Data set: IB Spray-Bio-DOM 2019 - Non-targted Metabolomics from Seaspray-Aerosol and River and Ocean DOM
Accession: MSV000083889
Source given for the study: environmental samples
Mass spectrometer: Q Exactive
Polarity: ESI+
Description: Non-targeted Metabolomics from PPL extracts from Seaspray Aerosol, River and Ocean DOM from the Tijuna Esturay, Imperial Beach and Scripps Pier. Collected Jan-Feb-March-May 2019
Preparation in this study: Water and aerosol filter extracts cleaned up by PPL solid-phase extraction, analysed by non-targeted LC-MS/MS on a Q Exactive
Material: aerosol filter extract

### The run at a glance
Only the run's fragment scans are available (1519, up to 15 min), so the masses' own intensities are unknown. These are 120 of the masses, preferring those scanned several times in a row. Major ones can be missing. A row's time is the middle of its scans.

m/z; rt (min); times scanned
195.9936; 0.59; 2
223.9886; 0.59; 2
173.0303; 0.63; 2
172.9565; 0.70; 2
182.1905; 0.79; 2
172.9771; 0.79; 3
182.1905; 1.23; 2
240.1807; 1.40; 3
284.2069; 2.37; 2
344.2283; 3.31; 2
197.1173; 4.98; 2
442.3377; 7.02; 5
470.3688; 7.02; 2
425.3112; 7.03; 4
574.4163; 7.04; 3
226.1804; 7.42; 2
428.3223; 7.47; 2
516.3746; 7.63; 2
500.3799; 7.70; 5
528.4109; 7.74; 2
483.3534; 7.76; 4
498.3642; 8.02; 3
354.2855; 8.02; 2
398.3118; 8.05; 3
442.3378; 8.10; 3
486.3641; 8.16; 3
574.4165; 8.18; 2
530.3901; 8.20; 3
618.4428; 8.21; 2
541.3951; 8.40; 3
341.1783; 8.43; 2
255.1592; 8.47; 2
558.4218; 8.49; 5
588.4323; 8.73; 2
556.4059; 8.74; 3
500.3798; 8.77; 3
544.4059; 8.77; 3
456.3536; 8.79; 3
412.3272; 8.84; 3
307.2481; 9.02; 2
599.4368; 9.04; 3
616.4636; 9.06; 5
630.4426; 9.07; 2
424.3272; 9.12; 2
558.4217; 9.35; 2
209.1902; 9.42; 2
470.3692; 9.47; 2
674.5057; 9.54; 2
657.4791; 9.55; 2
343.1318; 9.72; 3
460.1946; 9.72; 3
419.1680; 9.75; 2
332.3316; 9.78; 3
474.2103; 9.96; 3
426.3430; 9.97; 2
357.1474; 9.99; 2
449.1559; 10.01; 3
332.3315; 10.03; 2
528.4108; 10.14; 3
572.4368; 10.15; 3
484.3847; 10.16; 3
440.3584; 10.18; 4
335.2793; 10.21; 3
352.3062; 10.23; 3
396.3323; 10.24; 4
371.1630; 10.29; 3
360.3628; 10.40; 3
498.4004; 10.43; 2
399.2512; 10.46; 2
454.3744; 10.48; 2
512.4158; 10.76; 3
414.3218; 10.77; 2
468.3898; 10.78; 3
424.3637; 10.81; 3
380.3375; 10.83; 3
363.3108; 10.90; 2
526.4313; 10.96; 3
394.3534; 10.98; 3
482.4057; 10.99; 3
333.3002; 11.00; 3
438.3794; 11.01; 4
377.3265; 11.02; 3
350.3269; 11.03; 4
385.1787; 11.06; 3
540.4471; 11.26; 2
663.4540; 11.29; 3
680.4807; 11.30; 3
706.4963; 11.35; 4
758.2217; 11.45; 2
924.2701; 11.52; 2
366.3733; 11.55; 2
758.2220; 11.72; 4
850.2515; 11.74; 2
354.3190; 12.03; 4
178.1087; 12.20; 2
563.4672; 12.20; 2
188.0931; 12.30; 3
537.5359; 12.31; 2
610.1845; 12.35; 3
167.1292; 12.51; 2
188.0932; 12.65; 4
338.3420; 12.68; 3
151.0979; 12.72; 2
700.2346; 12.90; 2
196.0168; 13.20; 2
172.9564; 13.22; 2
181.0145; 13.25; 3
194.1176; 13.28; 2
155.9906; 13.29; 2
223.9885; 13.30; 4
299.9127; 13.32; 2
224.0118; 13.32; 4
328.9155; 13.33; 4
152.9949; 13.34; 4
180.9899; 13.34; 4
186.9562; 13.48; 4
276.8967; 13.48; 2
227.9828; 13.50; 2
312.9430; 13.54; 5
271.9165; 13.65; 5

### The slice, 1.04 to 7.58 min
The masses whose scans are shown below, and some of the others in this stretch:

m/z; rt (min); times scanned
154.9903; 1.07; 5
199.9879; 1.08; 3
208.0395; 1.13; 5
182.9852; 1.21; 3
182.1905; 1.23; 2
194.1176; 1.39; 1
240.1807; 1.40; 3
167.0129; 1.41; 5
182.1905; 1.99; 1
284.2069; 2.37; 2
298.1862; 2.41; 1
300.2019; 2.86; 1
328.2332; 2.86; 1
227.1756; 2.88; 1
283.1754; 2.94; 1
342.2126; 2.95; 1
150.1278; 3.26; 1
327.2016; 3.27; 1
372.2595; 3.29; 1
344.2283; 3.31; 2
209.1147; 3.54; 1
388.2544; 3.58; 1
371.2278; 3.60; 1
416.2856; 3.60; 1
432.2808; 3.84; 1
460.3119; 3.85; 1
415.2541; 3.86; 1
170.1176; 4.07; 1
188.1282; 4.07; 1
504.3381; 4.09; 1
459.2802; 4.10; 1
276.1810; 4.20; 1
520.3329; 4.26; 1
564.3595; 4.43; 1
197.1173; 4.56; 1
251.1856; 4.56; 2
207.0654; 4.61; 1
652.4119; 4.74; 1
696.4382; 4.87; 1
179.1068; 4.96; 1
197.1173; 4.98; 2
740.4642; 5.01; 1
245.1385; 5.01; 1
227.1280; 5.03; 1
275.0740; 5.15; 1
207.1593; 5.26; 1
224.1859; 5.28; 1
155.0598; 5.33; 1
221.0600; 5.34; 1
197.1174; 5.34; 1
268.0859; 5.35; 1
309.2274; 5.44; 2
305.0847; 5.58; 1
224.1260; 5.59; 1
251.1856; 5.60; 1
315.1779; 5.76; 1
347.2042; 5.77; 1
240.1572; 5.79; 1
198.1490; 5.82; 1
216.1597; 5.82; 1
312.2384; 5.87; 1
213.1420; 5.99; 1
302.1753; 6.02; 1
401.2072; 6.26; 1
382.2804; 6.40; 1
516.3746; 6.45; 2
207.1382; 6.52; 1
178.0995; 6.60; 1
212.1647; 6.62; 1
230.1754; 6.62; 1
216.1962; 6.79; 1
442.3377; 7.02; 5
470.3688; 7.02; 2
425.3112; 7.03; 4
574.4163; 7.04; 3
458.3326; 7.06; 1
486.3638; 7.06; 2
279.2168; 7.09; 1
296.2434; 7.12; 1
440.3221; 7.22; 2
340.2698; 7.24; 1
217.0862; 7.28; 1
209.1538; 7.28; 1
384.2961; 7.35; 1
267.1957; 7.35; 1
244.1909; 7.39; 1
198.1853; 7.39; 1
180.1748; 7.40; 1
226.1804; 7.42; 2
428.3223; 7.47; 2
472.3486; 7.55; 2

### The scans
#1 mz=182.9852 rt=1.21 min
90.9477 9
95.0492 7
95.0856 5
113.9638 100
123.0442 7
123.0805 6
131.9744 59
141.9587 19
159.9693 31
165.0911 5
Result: Likely inorganic or metal-containing ion. A better scan would help confirm this. Estimated probability 0.78.

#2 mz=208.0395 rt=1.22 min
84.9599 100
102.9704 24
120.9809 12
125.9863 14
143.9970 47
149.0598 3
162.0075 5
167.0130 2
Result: Probably not a sample metabolite as such: calcium adduct ion, CaC7H10N3O2+. Estimated probability 0.80.

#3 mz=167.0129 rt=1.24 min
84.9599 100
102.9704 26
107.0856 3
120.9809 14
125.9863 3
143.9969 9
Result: Likely inorganic or metal-containing ion. Estimated probability 0.80.

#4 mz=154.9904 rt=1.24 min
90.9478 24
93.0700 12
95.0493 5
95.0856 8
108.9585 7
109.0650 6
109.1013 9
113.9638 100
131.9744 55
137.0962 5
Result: Probably not a sample metabolite as such: iron adduct ion, FeC4H7N2O+. Estimated probability 0.92.

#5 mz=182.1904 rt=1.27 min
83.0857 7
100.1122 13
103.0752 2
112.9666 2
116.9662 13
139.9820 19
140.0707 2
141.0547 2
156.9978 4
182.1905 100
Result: Composition C12H24N+; not identified further.

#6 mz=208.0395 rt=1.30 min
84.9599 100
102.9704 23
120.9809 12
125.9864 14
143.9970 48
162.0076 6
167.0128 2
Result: Probably not a sample metabolite as such: calcium adduct ion, CaC7H10N3O2+. Estimated probability 0.80.

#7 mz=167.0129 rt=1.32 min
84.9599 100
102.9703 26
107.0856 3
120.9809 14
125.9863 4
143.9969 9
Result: Likely inorganic or metal-containing ion. Estimated probability 0.80.

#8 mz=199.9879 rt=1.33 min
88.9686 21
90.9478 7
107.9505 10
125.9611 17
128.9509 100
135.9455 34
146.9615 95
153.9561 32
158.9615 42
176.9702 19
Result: Likely inorganic or metal-containing ion. Estimated probability 0.80.

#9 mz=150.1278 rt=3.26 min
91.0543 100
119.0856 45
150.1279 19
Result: Composition C10H16N+; not identified further. Estimated probability 1.00.
Fragment ions:
- m/z 91.0543 C7H7+ (C3H9N lost)
- m/z 119.0856 C9H11+ (CH5N lost)
- m/z 150.1279 C10H16N+ precursor

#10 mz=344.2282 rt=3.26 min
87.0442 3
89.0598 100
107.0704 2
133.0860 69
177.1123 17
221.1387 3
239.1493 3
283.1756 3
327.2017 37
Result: [M+NH4]+ of C14H30O8; best candidate, uncertain: heptaethylene glycol, OCCOCCOCCOCCOCCOCCOCCO. Estimated probability 0.56. Class: Organooxygen compounds.
Fragment ions:
- m/z 89.0598 C4H9O2+
- m/z 133.0860 C6H13O3+
- m/z 177.1123 C8H17O4+
- m/z 327.2017 C14H31O8+ (NH3 lost)
Candidates for C14H30O8 [M+NH4]+, with the chance of each:
- 56% heptaethylene glycol, OCCOCCOCCOCCOCCOCCOCCO
- 44% something else

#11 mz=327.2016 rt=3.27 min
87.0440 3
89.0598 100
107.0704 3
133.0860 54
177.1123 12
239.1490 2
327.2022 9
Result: Appears at about the same time as scan 10, and the two masses fit one molecule, C14H30O8, as [M+NH4]+ there and [M+H]+ here. So this ion is probably C14H31O8+.
Fragment ions:
- m/z 89.0598 C4H9O2+
- m/z 133.0860 C6H13O3+
- m/z 177.1123 C8H17O4+
- m/z 327.2022 C14H31O8+ precursor

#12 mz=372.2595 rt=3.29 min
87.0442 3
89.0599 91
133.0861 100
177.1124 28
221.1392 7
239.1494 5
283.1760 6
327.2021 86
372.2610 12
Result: Ion C16H38NO8+, likely [M+NH4]+ of C16H34O8; structure open. Estimated probability 0.96.
Fragment ions:
- m/z 89.0599 C4H9O2+
- m/z 133.0861 C6H13O3+
- m/z 177.1124 C8H17O4+
- m/z 239.1494 C10H23O6+
- m/z 283.1760 C12H27O7+ (C4H11NO lost)
- m/z 327.2021 C14H31O8+ (C2H7N lost)
- m/z 372.2610 C16H38NO8+ precursor
Candidates for C16H34O8 [M+NH4]+, with the chance of each:
- 20% CCOCCOCCOCCOCCOCCOCCOCCO
- 80% something else

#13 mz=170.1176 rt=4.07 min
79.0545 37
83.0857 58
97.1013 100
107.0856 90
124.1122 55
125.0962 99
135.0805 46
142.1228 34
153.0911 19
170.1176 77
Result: Composition C9H16NO2+; not identified further. Estimated probability 1.00.
Fragment ions:
- m/z 79.0545 C6H7+ (C3H9NO2 lost)
- m/z 83.0857 C6H11+ (C3H5NO2 lost)
- m/z 97.1013 C7H13+ (C2H3NO2 lost)
- m/z 107.0856 C8H11+ (CH5NO2 lost)
- m/z 124.1122 C8H14N+ (CH2O2 lost)
- m/z 125.0962 C8H13O+ (CH3NO lost)
- m/z 135.0805 C9H11O+ (H2O + NH3 lost)
- m/z 142.1228 C8H16NO+ (CO lost)
- m/z 153.0911 C9H13O2+ (NH3 lost)
- m/z 170.1176 C9H16NO2+ precursor

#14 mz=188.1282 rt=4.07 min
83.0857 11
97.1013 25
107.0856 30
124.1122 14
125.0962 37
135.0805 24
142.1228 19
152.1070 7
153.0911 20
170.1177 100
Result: [M+H]+ of C9H17NO3; best candidate, uncertain: 9-amino-9-oxononanoic acid, NC(=O)CCCCCCCC(=O)O. Estimated probability 0.53. Class: Fatty Acyls.
Fragment ions:
- m/z 83.0857 C6H11+
- m/z 97.1013 C7H13+ (C2H5NO3 lost)
- m/z 107.0856 C8H11+
- m/z 124.1122 C8H14N+ (CH2O2 + H2O lost)
- m/z 125.0962 C8H13O+ (CH5NO2 lost)
- m/z 135.0805 C9H11O+ (2 H2O + NH3 lost)
- m/z 142.1228 C8H16NO+ (CH2O2 lost)
- m/z 152.1070 C9H14NO+ (2 H2O lost)
- m/z 153.0911 C9H13O2+ (H2O + NH3 lost)
- m/z 170.1177 C9H16NO2+ (H2O lost)
Candidates for C9H17NO3 [M+H]+, with the chance of each:
- 53% 9-amino-9-oxononanoic acid, NC(=O)CCCCCCCC(=O)O
- 7% 8-amino-7-oxononanoic acid, CC(N)C(=O)CCCCCC(=O)O
- 5% 8-amino-2-methyl-8-oxooctanoic acid, CC(CCCCCC(N)=O)C(=O)O
- 35% something else

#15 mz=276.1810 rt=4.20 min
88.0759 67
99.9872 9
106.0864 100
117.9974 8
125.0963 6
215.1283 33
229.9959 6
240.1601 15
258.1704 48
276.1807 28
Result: Ion C13H26NO5+, likely [M+H]+ of C13H25NO5; structure open. Estimated probability 0.99.
Fragment ions:
- m/z 88.0759 C4H10NO+
- m/z 106.0864 C4H12NO2+
- m/z 125.0963 C8H13O+
- m/z 215.1283 C11H19O4+ (C2H7NO lost)
- m/z 240.1601 C13H22NO3+ (2 H2O lost)
- m/z 258.1704 C13H24NO4+ (H2O lost)
- m/z 276.1807 C13H26NO5+ precursor
Candidates for C13H25NO5 [M+H]+, with the chance of each:
- 19% O=C(O)CCCCCCCC(=O)OCCNCCO (in silico)
- 5% O=C(O)CCCCCCCC(=O)N(CCO)CCO (in silico)
- 76% something else

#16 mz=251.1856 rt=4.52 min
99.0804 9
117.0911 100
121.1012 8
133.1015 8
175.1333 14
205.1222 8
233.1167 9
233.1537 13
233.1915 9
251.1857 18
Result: Ion C12H27O5+, likely [M+H]+ of C12H26O5; structure open. Estimated probability 0.92.
Fragment ions:
- m/z 99.0804 C6H11O+
- m/z 117.0911 C6H13O2+
- m/z 121.1012 C9H13+
- m/z 133.1015 C10H13+
- m/z 175.1333 C9H19O3+ (C3H8O2 lost)
- m/z 251.1857 C12H27O5+ precursor
Candidates for C12H26O5 [M+H]+, with the chance of each:
- 15% Tetrapropylene glycol, CC(O)COC(C)COC(C)COC(C)CO
- 7% 3-[3-[3-(3-hydroxypropoxy)propoxy]propoxy]propan-1-ol, OCCCOCCCOCCCOCCCO
- 6% CC(O)COC(C)COCC(C)OCC(C)O
- 4% CC(O)COCC(C)OC(C)COCC(C)O
- 68% something else

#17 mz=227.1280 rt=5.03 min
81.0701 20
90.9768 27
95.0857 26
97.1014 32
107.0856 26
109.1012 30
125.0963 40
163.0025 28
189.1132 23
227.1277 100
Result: Ion C12H19O4+, likely [M+H]+ of C12H18O4; structure open. Estimated probability 0.91.
Fragment ions:
- m/z 81.0701 C6H9+
- m/z 95.0857 C7H11+
- m/z 97.1014 C7H13+
- m/z 107.0856 C8H11+
- m/z 109.1012 C8H13+
- m/z 125.0963 C8H13O+
- m/z 189.1132 C9H17O4+ (C3H2 lost)
- m/z 227.1277 C12H19O4+ precursor
Candidates for C12H18O4 [M+H]+, with the chance of each:
- 13% C#CCOC(=O)CCCCCCCC(=O)O (in silico)
- 12% bis(prop-2-enyl) hexanedioate, C=CCOC(=O)CCCCC(=O)OCC=C
- 5% [(2E,6E)-8-acetyloxyocta-2,6-dienyl] acetate, CC(=O)OCC=CCCC=CCOC(C)=O
- 70% something else

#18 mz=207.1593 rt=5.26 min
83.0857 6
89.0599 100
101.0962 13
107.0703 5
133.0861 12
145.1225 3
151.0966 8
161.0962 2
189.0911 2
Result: C10H22O4, seen as [M+H]+; assigned to Triethylene glycol monobutyl ether, CCCCOCCOCCOCCO. Estimated probability 0.97.
Fragment ions:
- m/z 83.0857 C6H11+
- m/z 89.0599 C4H9O2+
- m/z 101.0962 C6H13O+
- m/z 107.0703 C4H11O3+
- m/z 133.0861 C6H13O3+ (C4H10O lost)
- m/z 151.0966 C6H15O4+ (C4H8 lost)
Candidates for C10H22O4 [M+H]+, with the chance of each:
- 97% Triethylene glycol monobutyl ether, CCCCOCCOCCOCCO
- 3% something else

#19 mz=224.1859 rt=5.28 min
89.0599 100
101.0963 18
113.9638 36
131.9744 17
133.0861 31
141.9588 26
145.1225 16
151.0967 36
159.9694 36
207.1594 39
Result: Elutes with scan 18, and the two masses fit one molecule, C10H22O4, as [M+H]+ there and [M+NH4]+ here. C10H22O4, seen as [M+NH4]+; assigned to Triethylene glycol monobutyl ether, CCCCOCCOCCOCCO. Estimated probability 0.99.
Fragment ions:
- m/z 89.0599 C4H9O2+
- m/z 101.0963 C6H13O+
- m/z 145.1225 C8H17O2+
- m/z 151.0967 C6H15O4+ (C4H11N lost)
- m/z 207.1594 C10H23O4+ (NH3 lost)
Candidates for C10H22O4 [M+NH4]+, with the chance of each:
- 99% Triethylene glycol monobutyl ether, CCCCOCCOCCOCCO
- 1% something else

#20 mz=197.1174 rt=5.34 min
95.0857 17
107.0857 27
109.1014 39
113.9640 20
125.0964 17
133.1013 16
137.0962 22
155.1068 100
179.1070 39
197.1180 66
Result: Composition C11H17O3+; not identified further. Estimated probability 1.00.
Fragment ions:
- m/z 95.0857 C7H11+
- m/z 107.0857 C8H11+ (C3H6O3 lost)
- m/z 109.1014 C8H13+ (C3H4O3 lost)
- m/z 125.0964 C8H13O+ (C3H4O2 lost)
- m/z 133.1013 C10H13+ (CH2O2 + H2O lost)
- m/z 137.0962 C9H13O+ (C2H4O2 lost)
- m/z 155.1068 C9H15O2+ (C2H2O lost)
- m/z 179.1070 C11H15O2+ (H2O lost)
- m/z 197.1180 C11H17O3+ precursor

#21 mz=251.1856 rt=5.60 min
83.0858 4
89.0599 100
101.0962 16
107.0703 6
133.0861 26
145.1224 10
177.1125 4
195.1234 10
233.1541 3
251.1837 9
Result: Formula C12H26O5, ion [M+H]+. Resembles Tetraethyleneglycol monobutyl ether (CCCCOCCOCCOCCOCCO) but not peak for peak; possibly an isomer.
Fragment ions:
- m/z 83.0858 C6H11+
- m/z 89.0599 C4H9O2+
- m/z 101.0962 C6H13O+
- m/z 107.0703 C4H11O3+
- m/z 133.0861 C6H13O3+
- m/z 145.1224 C8H17O2+
- m/z 177.1125 C8H17O4+ (C4H10O lost)
- m/z 195.1234 C8H19O5+ (C4H8 lost)
- m/z 251.1837 C12H27O5+ precursor

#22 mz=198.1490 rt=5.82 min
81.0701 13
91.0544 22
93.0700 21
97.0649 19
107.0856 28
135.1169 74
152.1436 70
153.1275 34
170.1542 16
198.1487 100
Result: Composition C11H20NO2+; not identified further. Estimated probability 1.00.
Fragment ions:
- m/z 81.0701 C6H9+
- m/z 91.0544 C7H7+
- m/z 93.0700 C7H9+
- m/z 97.0649 C6H9O+
- m/z 107.0856 C8H11+ (C3H9NO2 lost)
- m/z 135.1169 C10H15+ (CH5NO2 lost)
- m/z 152.1436 C10H18N+ (CH2O2 lost)
- m/z 153.1275 C10H17O+ (CH3NO lost)
- m/z 170.1542 C10H20NO+ (CO lost)
- m/z 198.1487 C11H20NO2+ precursor

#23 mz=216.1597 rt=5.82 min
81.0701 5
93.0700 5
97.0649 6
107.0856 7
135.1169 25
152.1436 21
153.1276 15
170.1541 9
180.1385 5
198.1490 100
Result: Ion C11H22NO3+, likely [M+H]+ of C11H21NO3; structure open. Estimated probability 1.00.
Fragment ions:
- m/z 81.0701 C6H9+
- m/z 93.0700 C7H9+
- m/z 97.0649 C6H9O+
- m/z 107.0856 C8H11+
- m/z 135.1169 C10H15+
- m/z 152.1436 C10H18N+ (CH2O2 + H2O lost)
- m/z 153.1276 C10H17O+ (CH5NO2 lost)
- m/z 170.1541 C10H20NO+ (CH2O2 lost)
- m/z 180.1385 C11H18NO+ (2 H2O lost)
- m/z 198.1490 C11H20NO2+ (H2O lost)
Candidates for C11H21NO3 [M+H]+, with the chance of each:
- 19% 11-amino-11-oxoundecanoic acid, NC(=O)CCCCCCCCCC(=O)O (in silico)
- 3% 11-amino-2-oxoundecanoic acid, NCCCCCCCCCC(=O)C(=O)O
- 78% something else

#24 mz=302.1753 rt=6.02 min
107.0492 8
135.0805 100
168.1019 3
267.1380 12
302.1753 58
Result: Composition C18H24NO3+; not identified further. Estimated probability 1.00.
Fragment ions:
- m/z 107.0492 C7H7O+
- m/z 135.0805 C9H11O+
- m/z 267.1380 C18H19O2+ (H2O + NH3 lost)
- m/z 302.1753 C18H24NO3+ precursor

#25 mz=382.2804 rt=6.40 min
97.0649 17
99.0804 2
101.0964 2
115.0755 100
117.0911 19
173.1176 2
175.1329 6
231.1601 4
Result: Ion C18H40NO7+, likely [M+NH4]+ of C18H36O7; structure open. Estimated probability 0.99.
Fragment ions:
- m/z 97.0649 C6H9O+
- m/z 115.0755 C6H11O2+
- m/z 117.0911 C6H13O2+
- m/z 175.1329 C9H19O3+
Candidates for C18H36O7 [M+NH4]+, with the chance of each:
- 7% CC(O)COC(C)COC(C)COC(C)COC(C)COCC1CO1 (in silico)
- 4% CC(O)COC(C)COCC(C)OCC(C)OCC1COC(C)(C)O1
- 3% CC(=O)COCC(C)OCC(C)OCC(C)OCC(C)OCC(C)O (in silico)
- 86% something else

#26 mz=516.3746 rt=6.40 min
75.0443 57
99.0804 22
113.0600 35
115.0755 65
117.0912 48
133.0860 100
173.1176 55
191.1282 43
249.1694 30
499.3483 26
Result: Ion C24H54NO10+, likely [M+NH4]+ of C24H50O10; structure open. Estimated probability 0.95.
Fragment ions:
- m/z 75.0443 C3H7O2+
- m/z 99.0804 C6H11O+
- m/z 113.0600 C6H9O2+
- m/z 115.0755 C6H11O2+
- m/z 117.0912 C6H13O2+
- m/z 133.0860 C6H13O3+
- m/z 173.1176 C9H17O3+
- m/z 191.1282 C9H19O4+
- m/z 249.1694 C12H25O5+
- m/z 499.3483 C24H51O10+ (NH3 lost)

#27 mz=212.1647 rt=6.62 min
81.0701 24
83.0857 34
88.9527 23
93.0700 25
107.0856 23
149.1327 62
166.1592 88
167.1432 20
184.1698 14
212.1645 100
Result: Composition C12H22NO2+; not identified further. Estimated probability 1.00.
Fragment ions:
- m/z 81.0701 C6H9+
- m/z 83.0857 C6H11+
- m/z 93.0700 C7H9+
- m/z 107.0856 C8H11+
- m/z 149.1327 C11H17+ (CH5NO2 lost)
- m/z 166.1592 C11H20N+ (CH2O2 lost)
- m/z 167.1432 C11H19O+ (CH3NO lost)
- m/z 184.1698 C11H22NO+ (CO lost)
- m/z 212.1645 C12H22NO2+ precursor

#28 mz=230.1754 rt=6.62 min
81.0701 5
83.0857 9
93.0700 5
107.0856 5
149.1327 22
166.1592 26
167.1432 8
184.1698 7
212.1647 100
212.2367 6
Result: Ion C12H24NO3+, likely [M+H]+ of C12H23NO3; structure open. Estimated probability 0.98.
Fragment ions:
- m/z 81.0701 C6H9+
- m/z 83.0857 C6H11+
- m/z 93.0700 C7H9+
- m/z 107.0856 C8H11+
- m/z 149.1327 C11H17+
- m/z 166.1592 C11H20N+ (CH2O2 + H2O lost)
- m/z 167.1432 C11H19O+ (CH5NO2 lost)
- m/z 184.1698 C11H22NO+ (CH2O2 lost)
- m/z 212.1647 C12H22NO2+ (H2O lost)
Candidates for C12H23NO3 [M+H]+, with the chance of each:
- 21% 12-amino-12-oxododecanoic acid, NC(=O)CCCCCCCCCCC(=O)O (in silico)
- 79% something else

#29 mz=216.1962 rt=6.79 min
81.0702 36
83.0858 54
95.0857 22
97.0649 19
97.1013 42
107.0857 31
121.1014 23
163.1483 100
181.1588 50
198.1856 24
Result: Composition C12H26NO2+; not identified further. Estimated probability 1.00.
Fragment ions:
- m/z 81.0702 C6H9+
- m/z 83.0858 C6H11+
- m/z 95.0857 C7H11+
- m/z 97.0649 C6H9O+
- m/z 97.1013 C7H13+
- m/z 107.0857 C8H11+
- m/z 121.1014 C9H13+
- m/z 163.1483 C12H19+ (2 H2O + NH3 lost)
- m/z 181.1588 C12H21O+ (H2O + NH3 lost)
- m/z 198.1856 C12H24NO+ (H2O lost)

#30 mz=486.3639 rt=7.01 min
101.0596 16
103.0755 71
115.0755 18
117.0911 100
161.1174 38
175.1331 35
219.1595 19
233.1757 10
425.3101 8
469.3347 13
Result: Ion C23H52NO9+, likely [M+NH4]+ of C23H48O9; structure open. Estimated probability 0.97.
Fragment ions:
- m/z 101.0596 C5H9O2+
- m/z 103.0755 C5H11O2+
- m/z 115.0755 C6H11O2+
- m/z 117.0911 C6H13O2+
- m/z 161.1174 C8H17O3+
- m/z 175.1331 C9H19O3+
- m/z 219.1595 C11H23O4+
- m/z 233.1757 C12H25O4+

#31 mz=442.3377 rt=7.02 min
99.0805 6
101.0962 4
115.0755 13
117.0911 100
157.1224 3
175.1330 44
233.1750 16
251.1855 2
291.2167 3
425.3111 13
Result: [M+NH4]+ of C21H44O8; best candidate, uncertain: PPG (7), CC(O)COC(C)COC(C)COC(C)COC(C)COC(C)COC(C)CO. Estimated probability 0.67.
Fragment ions:
- m/z 99.0805 C6H11O+
- m/z 115.0755 C6H11O2+
- m/z 117.0911 C6H13O2+
- m/z 175.1330 C9H19O3+
- m/z 233.1750 C12H25O4+
- m/z 425.3111 C21H45O8+ (NH3 lost)
Candidates for C21H44O8 [M+NH4]+, with the chance of each:
- 67% PPG (7), CC(O)COC(C)COC(C)COC(C)COC(C)COC(C)COC(C)CO
- 4% CC(O)COCC(C)OCC(C)OCC(C)OCC(C)OCC(C)OCC(C)O
- 29% something else

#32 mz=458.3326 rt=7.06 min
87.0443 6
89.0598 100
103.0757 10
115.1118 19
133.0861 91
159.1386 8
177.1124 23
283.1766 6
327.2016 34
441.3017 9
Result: Ion C21H48NO9+, likely [M+NH4]+ of C21H44O9; structure open. Estimated probability 0.99.
Fragment ions:
- m/z 87.0443 C4H7O2+
- m/z 89.0598 C4H9O2+
- m/z 103.0757 C5H11O2+
- m/z 115.1118 C7H15O+
- m/z 133.0861 C6H13O3+
- m/z 159.1386 C9H19O2+
- m/z 177.1124 C8H17O4+
- m/z 327.2016 C14H31O8+
Candidates for C21H44O9 [M+NH4]+, with the chance of each:
- 10% CCCCOCC(C)OCCOCCOCCOCCOCCOCCOCCO (in silico)
- 10% CCCCCOCCOCCOCCOCCOCCOCCOCCOCCO
- 6% CCC(C)COCCOCCOCCOCCOCCOCCOCCOCCO
- 5% CC(C)CCOCCOCCOCCOCCOCCOCCOCCOCCO
- 69% something else

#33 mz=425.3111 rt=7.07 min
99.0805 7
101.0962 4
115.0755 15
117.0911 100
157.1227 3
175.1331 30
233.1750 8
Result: Comes out with scan 31, and the two masses fit one molecule, C21H44O8, as [M+NH4]+ there and [M+H]+ here. So this ion is probably C21H45O8+.
Fragment ions:
- m/z 99.0805 C6H11O+
- m/z 101.0962 C6H13O+
- m/z 115.0755 C6H11O2+
- m/z 117.0911 C6H13O2+
- m/z 175.1331 C9H19O3+
- m/z 233.1750 C12H25O4+

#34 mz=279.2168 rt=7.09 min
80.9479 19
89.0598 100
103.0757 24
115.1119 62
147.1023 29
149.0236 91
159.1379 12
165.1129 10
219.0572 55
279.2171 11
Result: Ion C14H31O5+, likely [M+H]+ of C14H30O5; structure open. Estimated probability 0.98. Class: Organooxygen compounds.
Fragment ions:
- m/z 89.0598 C4H9O2+
- m/z 103.0757 C5H11O2+
- m/z 115.1119 C7H15O+
- m/z 147.1023 C7H15O3+
- m/z 159.1379 C9H19O2+
- m/z 165.1129 C7H17O4+
- m/z 279.2171 C14H31O5+ precursor
Candidates for C14H30O5 [M+H]+, with the chance of each:
- 18% 1-[2-[2-[2-(2-methoxyethoxy)ethoxy]ethoxy]ethoxy]pentane, CCCCCOCCOCCOCCOCCOC
- 4% COCCOCCOCCOCCOCCC(C)C
- 78% something else

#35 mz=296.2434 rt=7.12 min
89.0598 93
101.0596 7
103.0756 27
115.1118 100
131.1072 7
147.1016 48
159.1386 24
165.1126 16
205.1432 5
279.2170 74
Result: Comes out with scan 34, and the two masses fit one molecule, C14H30O5, as [M+H]+ there and [M+NH4]+ here. So this ion is probably C14H34NO5+.
Fragment ions:
- m/z 89.0598 C4H9O2+
- m/z 101.0596 C5H9O2+
- m/z 103.0756 C5H11O2+
- m/z 115.1118 C7H15O+
- m/z 131.1072 C7H15O2+
- m/z 147.1016 C7H15O3+
- m/z 159.1386 C9H19O2+
- m/z 165.1126 C7H17O4+
- m/z 279.2170 C14H31O5+ (NH3 lost)
Candidates for C14H30O5 [M+NH4]+, with the chance of each:
- 10% CCCCOCCCOCCCOCCOCCO (in silico)
- 3% CCCCOCC(C)OCC(C)OCCOCCO (in silico)
- 87% something else

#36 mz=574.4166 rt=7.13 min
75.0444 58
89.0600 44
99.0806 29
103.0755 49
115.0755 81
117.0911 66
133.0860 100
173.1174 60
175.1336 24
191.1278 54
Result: Ion C27H60NO11+, likely [M+NH4]+ of C27H56O11; structure open. Estimated probability 0.95.
Fragment ions:
- m/z 75.0444 C3H7O2+
- m/z 89.0600 C4H9O2+
- m/z 99.0806 C6H11O+
- m/z 103.0755 C5H11O2+
- m/z 115.0755 C6H11O2+
- m/z 117.0911 C6H13O2+
- m/z 133.0860 C6H13O3+
- m/z 173.1174 C9H17O3+
- m/z 175.1336 C9H19O3+
- m/z 191.1278 C9H19O4+

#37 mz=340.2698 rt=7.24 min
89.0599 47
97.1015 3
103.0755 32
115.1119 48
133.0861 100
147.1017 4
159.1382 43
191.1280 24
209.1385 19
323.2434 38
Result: Ion C16H38NO6+, likely [M+NH4]+ of C16H34O6; structure open. Estimated probability 0.99.
Fragment ions:
- m/z 89.0599 C4H9O2+
- m/z 103.0755 C5H11O2+
- m/z 115.1119 C7H15O+
- m/z 133.0861 C6H13O3+
- m/z 159.1382 C9H19O2+
- m/z 209.1385 C9H21O5+
- m/z 323.2434 C16H35O6+ (NH3 lost)

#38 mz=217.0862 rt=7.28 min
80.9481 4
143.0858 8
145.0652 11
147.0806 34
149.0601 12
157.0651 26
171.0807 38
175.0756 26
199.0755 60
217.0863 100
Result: Level 3: related to the [M+H]+ ion of Citrinin, CC1=C2C(=COC(C)C2C)C(=O)C(C(=O)O)=C1O, with -H2O2 (-34.0055 Da). Likely C13H12O3, observed as [M+H]+. Treat the relationship as a lead only.
Fragment ions:
- m/z 147.0806 C10H11O+ (C3H2O2 lost)
- m/z 157.0651 C11H9O+ (C2H4O2 lost)
- m/z 171.0807 C12H11O+ (CH2O2 lost)
- m/z 175.0756 C11H11O2+ (C2H2O lost)
- m/z 199.0755 C13H11O2+ (H2O lost)
- m/z 217.0863 C13H13O3+ precursor

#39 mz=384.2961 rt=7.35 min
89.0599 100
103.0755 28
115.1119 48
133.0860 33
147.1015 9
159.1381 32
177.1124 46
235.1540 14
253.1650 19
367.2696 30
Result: Ion C18H42NO7+, likely [M+NH4]+ of C18H38O7; structure open. Estimated probability 0.99.
Fragment ions:
- m/z 89.0599 C4H9O2+
- m/z 103.0755 C5H11O2+
- m/z 115.1119 C7H15O+
- m/z 133.0860 C6H13O3+
- m/z 147.1015 C7H15O3+
- m/z 159.1381 C9H19O2+
- m/z 177.1124 C8H17O4+
- m/z 253.1650 C11H25O6+
- m/z 367.2696 C18H39O7+ (NH3 lost)

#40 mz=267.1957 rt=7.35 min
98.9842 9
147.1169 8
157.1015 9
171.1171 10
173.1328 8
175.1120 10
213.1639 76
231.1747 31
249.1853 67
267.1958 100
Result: Ion C16H27O3+, likely [M+H]+ of C16H26O3; structure open. Estimated probability 0.95.
Fragment ions:
- m/z 147.1169 C11H15+
- m/z 171.1171 C13H15+
- m/z 173.1328 C13H17+
- m/z 213.1639 C16H21+ (3 H2O lost)
- m/z 231.1747 C16H23O+ (2 H2O lost)
- m/z 249.1853 C16H25O2+ (H2O lost)
- m/z 267.1958 C16H27O3+ precursor

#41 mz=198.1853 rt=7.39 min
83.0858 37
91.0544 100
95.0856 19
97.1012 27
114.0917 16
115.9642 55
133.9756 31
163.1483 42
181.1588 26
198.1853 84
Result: Composition C12H24NO+; not identified further. Estimated probability 0.99.
Fragment ions:
- m/z 83.0858 C6H11+
- m/z 91.0544 C7H7+
- m/z 95.0856 C7H11+
- m/z 97.1012 C7H13+
- m/z 114.0917 C6H12NO+ (C6H12 lost)
- m/z 163.1483 C12H19+ (H2O + NH3 lost)
- m/z 181.1588 C12H21O+ (NH3 lost)
- m/z 198.1853 C12H24NO+ precursor

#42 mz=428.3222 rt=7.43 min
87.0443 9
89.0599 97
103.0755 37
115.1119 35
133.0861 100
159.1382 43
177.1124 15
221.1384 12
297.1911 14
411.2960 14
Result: Ion C20H46NO8+, likely [M+NH4]+ of C20H42O8; structure open. Estimated probability 0.99.
Fragment ions:
- m/z 87.0443 C4H7O2+
- m/z 89.0599 C4H9O2+
- m/z 103.0755 C5H11O2+
- m/z 115.1119 C7H15O+
- m/z 133.0861 C6H13O3+
- m/z 159.1382 C9H19O2+
- m/z 177.1124 C8H17O4+
- m/z 221.1384 C10H21O5+
- m/z 297.1911 C13H29O7+
- m/z 411.2960 C20H43O8+ (NH3 lost)
Candidates for C20H42O8 [M+NH4]+, with the chance of each:
- 7% CCC(C)COCCOCCOCCOCCOCCOCCOCCOC
- 6% CCCCCOCCOCCOCCOCCOCCOCCOCCOC
- 87% something else

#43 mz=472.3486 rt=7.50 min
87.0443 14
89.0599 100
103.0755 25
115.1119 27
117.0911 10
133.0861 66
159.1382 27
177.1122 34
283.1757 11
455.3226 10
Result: Ion C22H50NO9+, likely [M+NH4]+ of C22H46O9; structure open. Estimated probability 0.98. Class: Organooxygen compounds.
Fragment ions:
- m/z 87.0443 C4H7O2+
- m/z 89.0599 C4H9O2+
- m/z 103.0755 C5H11O2+
- m/z 115.1119 C7H15O+
- m/z 117.0911 C6H13O2+
- m/z 133.0861 C6H13O3+
- m/z 159.1382 C9H19O2+
- m/z 177.1122 C8H17O4+
- m/z 283.1757 C12H27O7+
- m/z 455.3226 C22H47O9+ (NH3 lost)

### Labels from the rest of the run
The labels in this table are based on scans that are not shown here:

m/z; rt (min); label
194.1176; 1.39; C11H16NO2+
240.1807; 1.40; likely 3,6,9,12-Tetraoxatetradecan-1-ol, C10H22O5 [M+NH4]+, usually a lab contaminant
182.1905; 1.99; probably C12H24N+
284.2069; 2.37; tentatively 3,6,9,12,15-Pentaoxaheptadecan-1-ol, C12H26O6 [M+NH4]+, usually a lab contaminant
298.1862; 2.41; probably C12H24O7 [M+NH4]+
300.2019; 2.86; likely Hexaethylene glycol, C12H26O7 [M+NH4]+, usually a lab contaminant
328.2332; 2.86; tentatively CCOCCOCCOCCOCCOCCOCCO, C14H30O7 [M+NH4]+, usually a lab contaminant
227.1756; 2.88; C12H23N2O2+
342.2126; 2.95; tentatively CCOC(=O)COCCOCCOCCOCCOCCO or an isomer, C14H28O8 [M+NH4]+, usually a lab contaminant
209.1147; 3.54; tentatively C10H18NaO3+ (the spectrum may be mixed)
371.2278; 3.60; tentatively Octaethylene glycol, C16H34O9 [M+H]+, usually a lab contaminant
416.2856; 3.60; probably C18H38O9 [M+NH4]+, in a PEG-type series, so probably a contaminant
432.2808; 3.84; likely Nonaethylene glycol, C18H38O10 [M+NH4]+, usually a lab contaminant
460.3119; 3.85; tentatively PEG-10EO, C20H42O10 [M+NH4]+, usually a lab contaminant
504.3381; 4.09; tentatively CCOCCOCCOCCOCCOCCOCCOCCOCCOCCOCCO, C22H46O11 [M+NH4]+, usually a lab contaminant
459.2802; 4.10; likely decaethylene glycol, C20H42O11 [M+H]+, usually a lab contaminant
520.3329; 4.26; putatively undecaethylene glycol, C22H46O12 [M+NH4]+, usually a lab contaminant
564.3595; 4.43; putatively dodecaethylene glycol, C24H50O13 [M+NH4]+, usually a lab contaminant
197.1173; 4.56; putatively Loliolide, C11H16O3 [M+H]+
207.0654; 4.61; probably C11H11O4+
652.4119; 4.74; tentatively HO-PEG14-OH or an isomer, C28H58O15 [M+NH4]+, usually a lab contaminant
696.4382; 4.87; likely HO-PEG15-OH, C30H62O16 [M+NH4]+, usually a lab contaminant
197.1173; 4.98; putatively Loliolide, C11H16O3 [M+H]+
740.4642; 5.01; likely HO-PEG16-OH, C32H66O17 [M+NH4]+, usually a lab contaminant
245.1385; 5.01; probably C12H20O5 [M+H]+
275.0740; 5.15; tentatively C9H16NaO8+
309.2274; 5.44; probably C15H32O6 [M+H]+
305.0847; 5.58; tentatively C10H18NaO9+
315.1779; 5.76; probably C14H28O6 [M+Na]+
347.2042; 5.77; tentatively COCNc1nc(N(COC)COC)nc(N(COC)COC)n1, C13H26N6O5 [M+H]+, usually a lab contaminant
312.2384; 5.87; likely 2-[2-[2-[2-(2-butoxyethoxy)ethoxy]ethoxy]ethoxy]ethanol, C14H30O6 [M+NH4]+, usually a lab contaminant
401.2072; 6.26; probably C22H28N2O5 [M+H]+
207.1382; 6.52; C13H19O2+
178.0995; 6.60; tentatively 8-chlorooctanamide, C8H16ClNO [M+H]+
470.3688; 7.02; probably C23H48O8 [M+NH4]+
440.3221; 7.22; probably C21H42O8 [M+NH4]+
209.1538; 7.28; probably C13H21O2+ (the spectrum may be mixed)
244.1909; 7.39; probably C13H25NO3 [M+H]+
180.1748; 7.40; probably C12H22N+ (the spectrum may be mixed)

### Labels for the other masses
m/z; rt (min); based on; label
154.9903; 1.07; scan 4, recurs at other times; probably an iron adduct ion (perhaps background, or a peak's tail)
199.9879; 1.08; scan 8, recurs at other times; probably an inorganic or metal-containing ion (perhaps background, or a peak's tail)
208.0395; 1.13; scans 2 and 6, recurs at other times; probably a calcium adduct ion (perhaps background, or a peak's tail)
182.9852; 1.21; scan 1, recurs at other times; probably an inorganic or metal-containing ion (perhaps background, or a peak's tail)
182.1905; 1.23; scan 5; probably C12H24N+
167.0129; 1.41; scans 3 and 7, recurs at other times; probably an inorganic or metal-containing ion (perhaps background, or a peak's tail)
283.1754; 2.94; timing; probably [M+H]+ of the molecule that gives 300.2019 (likely Hexaethylene glycol), usually a lab contaminant
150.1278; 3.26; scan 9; C10H16N+
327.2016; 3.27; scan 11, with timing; probably [M+H]+ of the molecule that gives 344.2283 (tentatively heptaethylene glycol), usually a lab contaminant
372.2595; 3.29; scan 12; probably C16H34O8 [M+NH4]+, in a PEG-type series, so probably a contaminant
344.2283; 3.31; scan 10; tentatively heptaethylene glycol, C14H30O8 [M+NH4]+, usually a lab contaminant
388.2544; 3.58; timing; probably [M+NH4]+ of the molecule that gives 371.2278 (tentatively Octaethylene glycol), usually a lab contaminant
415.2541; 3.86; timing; probably [M+H]+ of the molecule that gives 432.2808 (likely Nonaethylene glycol), usually a lab contaminant
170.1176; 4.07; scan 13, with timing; probably [M+H-H2O]+ of the molecule that gives 188.1282 (tentatively 9-amino-9-oxononanoic acid)
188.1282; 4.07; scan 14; tentatively 9-amino-9-oxononanoic acid, C9H17NO3 [M+H]+
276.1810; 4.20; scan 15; probably C13H25NO5 [M+H]+
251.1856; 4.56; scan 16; probably C12H26O5 [M+H]+
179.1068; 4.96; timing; probably [M+H-H2O]+ of the molecule that gives 197.1173 (putatively Loliolide)
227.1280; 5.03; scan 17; probably C12H18O4 [M+H]+
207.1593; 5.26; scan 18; Triethylene glycol monobutyl ether, C10H22O4 [M+H]+, usually a lab contaminant
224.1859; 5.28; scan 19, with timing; probably [M+NH4]+ of the molecule that gives 207.1593 (Triethylene glycol monobutyl ether), usually a lab contaminant
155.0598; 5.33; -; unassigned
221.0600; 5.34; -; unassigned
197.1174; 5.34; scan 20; C11H17O3+
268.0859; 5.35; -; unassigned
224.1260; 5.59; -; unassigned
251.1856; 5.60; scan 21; tentatively Tetraethyleneglycol monobutyl ether or an isomer, C12H26O5 [M+H]+, usually a lab contaminant
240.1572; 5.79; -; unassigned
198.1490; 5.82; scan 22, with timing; probably [M+H-H2O]+ of the molecule that gives 216.1597 (C11H21NO3)
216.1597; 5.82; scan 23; probably C11H21NO3 [M+H]+
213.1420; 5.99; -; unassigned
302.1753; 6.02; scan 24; C18H24NO3+
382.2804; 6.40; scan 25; probably C18H36O7 [M+NH4]+
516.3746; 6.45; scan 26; probably C24H50O10 [M+NH4]+
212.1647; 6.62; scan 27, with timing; probably [M+H-H2O]+ of the molecule that gives 230.1754 (C12H23NO3)
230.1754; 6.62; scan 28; probably C12H23NO3 [M+H]+
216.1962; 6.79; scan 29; C12H26NO2+
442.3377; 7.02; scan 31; tentatively PPG (7), C21H44O8 [M+NH4]+, usually a lab contaminant
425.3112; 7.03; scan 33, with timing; probably [M+H]+ of the molecule that gives 442.3377 (tentatively PPG (7)), usually a lab contaminant
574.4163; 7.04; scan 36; probably C27H56O11 [M+NH4]+
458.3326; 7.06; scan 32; probably C21H44O9 [M+NH4]+
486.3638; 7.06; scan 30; probably C23H48O9 [M+NH4]+
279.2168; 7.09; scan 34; probably C14H30O5 [M+H]+
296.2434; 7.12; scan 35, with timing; probably [M+NH4]+ of the molecule that gives 279.2168 (C14H30O5)
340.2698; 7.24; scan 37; probably C16H34O6 [M+NH4]+, in a PEG-type series, so probably a contaminant
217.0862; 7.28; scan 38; probably C13H12O3 [M+H]+
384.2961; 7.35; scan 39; probably C18H38O7 [M+NH4]+, in a PEG-type series, so probably a contaminant
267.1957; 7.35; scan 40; probably C16H26O3 [M+H]+
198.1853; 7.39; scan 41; C12H24NO+
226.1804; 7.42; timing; probably [M+H-H2O]+ of the molecule that gives 244.1909 (C13H25NO3)
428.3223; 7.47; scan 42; probably C20H42O8 [M+NH4]+, in a PEG-type series, so probably a contaminant
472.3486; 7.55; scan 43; probably C22H46O9 [M+NH4]+, in a PEG-type series, so probably a contaminant

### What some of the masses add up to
- At 2.86 min, 2 masses probably come from one molecule, likely Hexaethylene glycol (C12H26O7), usually a lab contaminant: 300.2019 [M+NH4]+ and 283.1754 [M+H]+.
- At 3.31 min, 2 masses probably come from one molecule, tentatively heptaethylene glycol (C14H30O8), usually a lab contaminant: 344.2283 [M+NH4]+ and 327.2016 [M+H]+.
- At 3.60 min, 2 masses probably come from one molecule, tentatively Octaethylene glycol (C16H34O9), usually a lab contaminant: 371.2278 [M+H]+ and 388.2544 [M+NH4]+.
- At 3.84 min, 2 masses probably come from one molecule, likely Nonaethylene glycol (C18H38O10), usually a lab contaminant: 432.2808 [M+NH4]+ and 415.2541 [M+H]+.
- At 4.07 min, 2 masses probably come from one molecule, tentatively 9-amino-9-oxononanoic acid (C9H17NO3): 188.1282 [M+H]+ and 170.1176 [M+H-H2O]+.
- At 4.98 min, 2 masses probably come from one molecule, putatively Loliolide (C11H16O3): 197.1173 [M+H]+ and 179.1068 [M+H-H2O]+.
- At 5.26 min, 2 masses probably come from one molecule, Triethylene glycol monobutyl ether (C10H22O4), usually a lab contaminant: 207.1593 [M+H]+ and 224.1859 [M+NH4]+.
- At 5.82 min, 2 masses probably come from one molecule, C11H21NO3: 216.1597 [M+H]+ and 198.1490 [M+H-H2O]+.
- At 6.62 min, 2 masses probably come from one molecule, C12H23NO3: 230.1754 [M+H]+ and 212.1647 [M+H-H2O]+.
- At 7.02 min, 2 masses probably come from one molecule, tentatively PPG (7) (C21H44O8), usually a lab contaminant: 442.3377 [M+NH4]+ and 425.3112 [M+H]+.
- At 7.09 min, 2 masses probably come from one molecule, C14H30O5: 279.2168 [M+H]+ and 296.2434 [M+NH4]+.
- At 7.39 min, 2 masses probably come from one molecule, C13H25NO3: 244.1909 [M+H]+ and 226.1804 [M+H-H2O]+.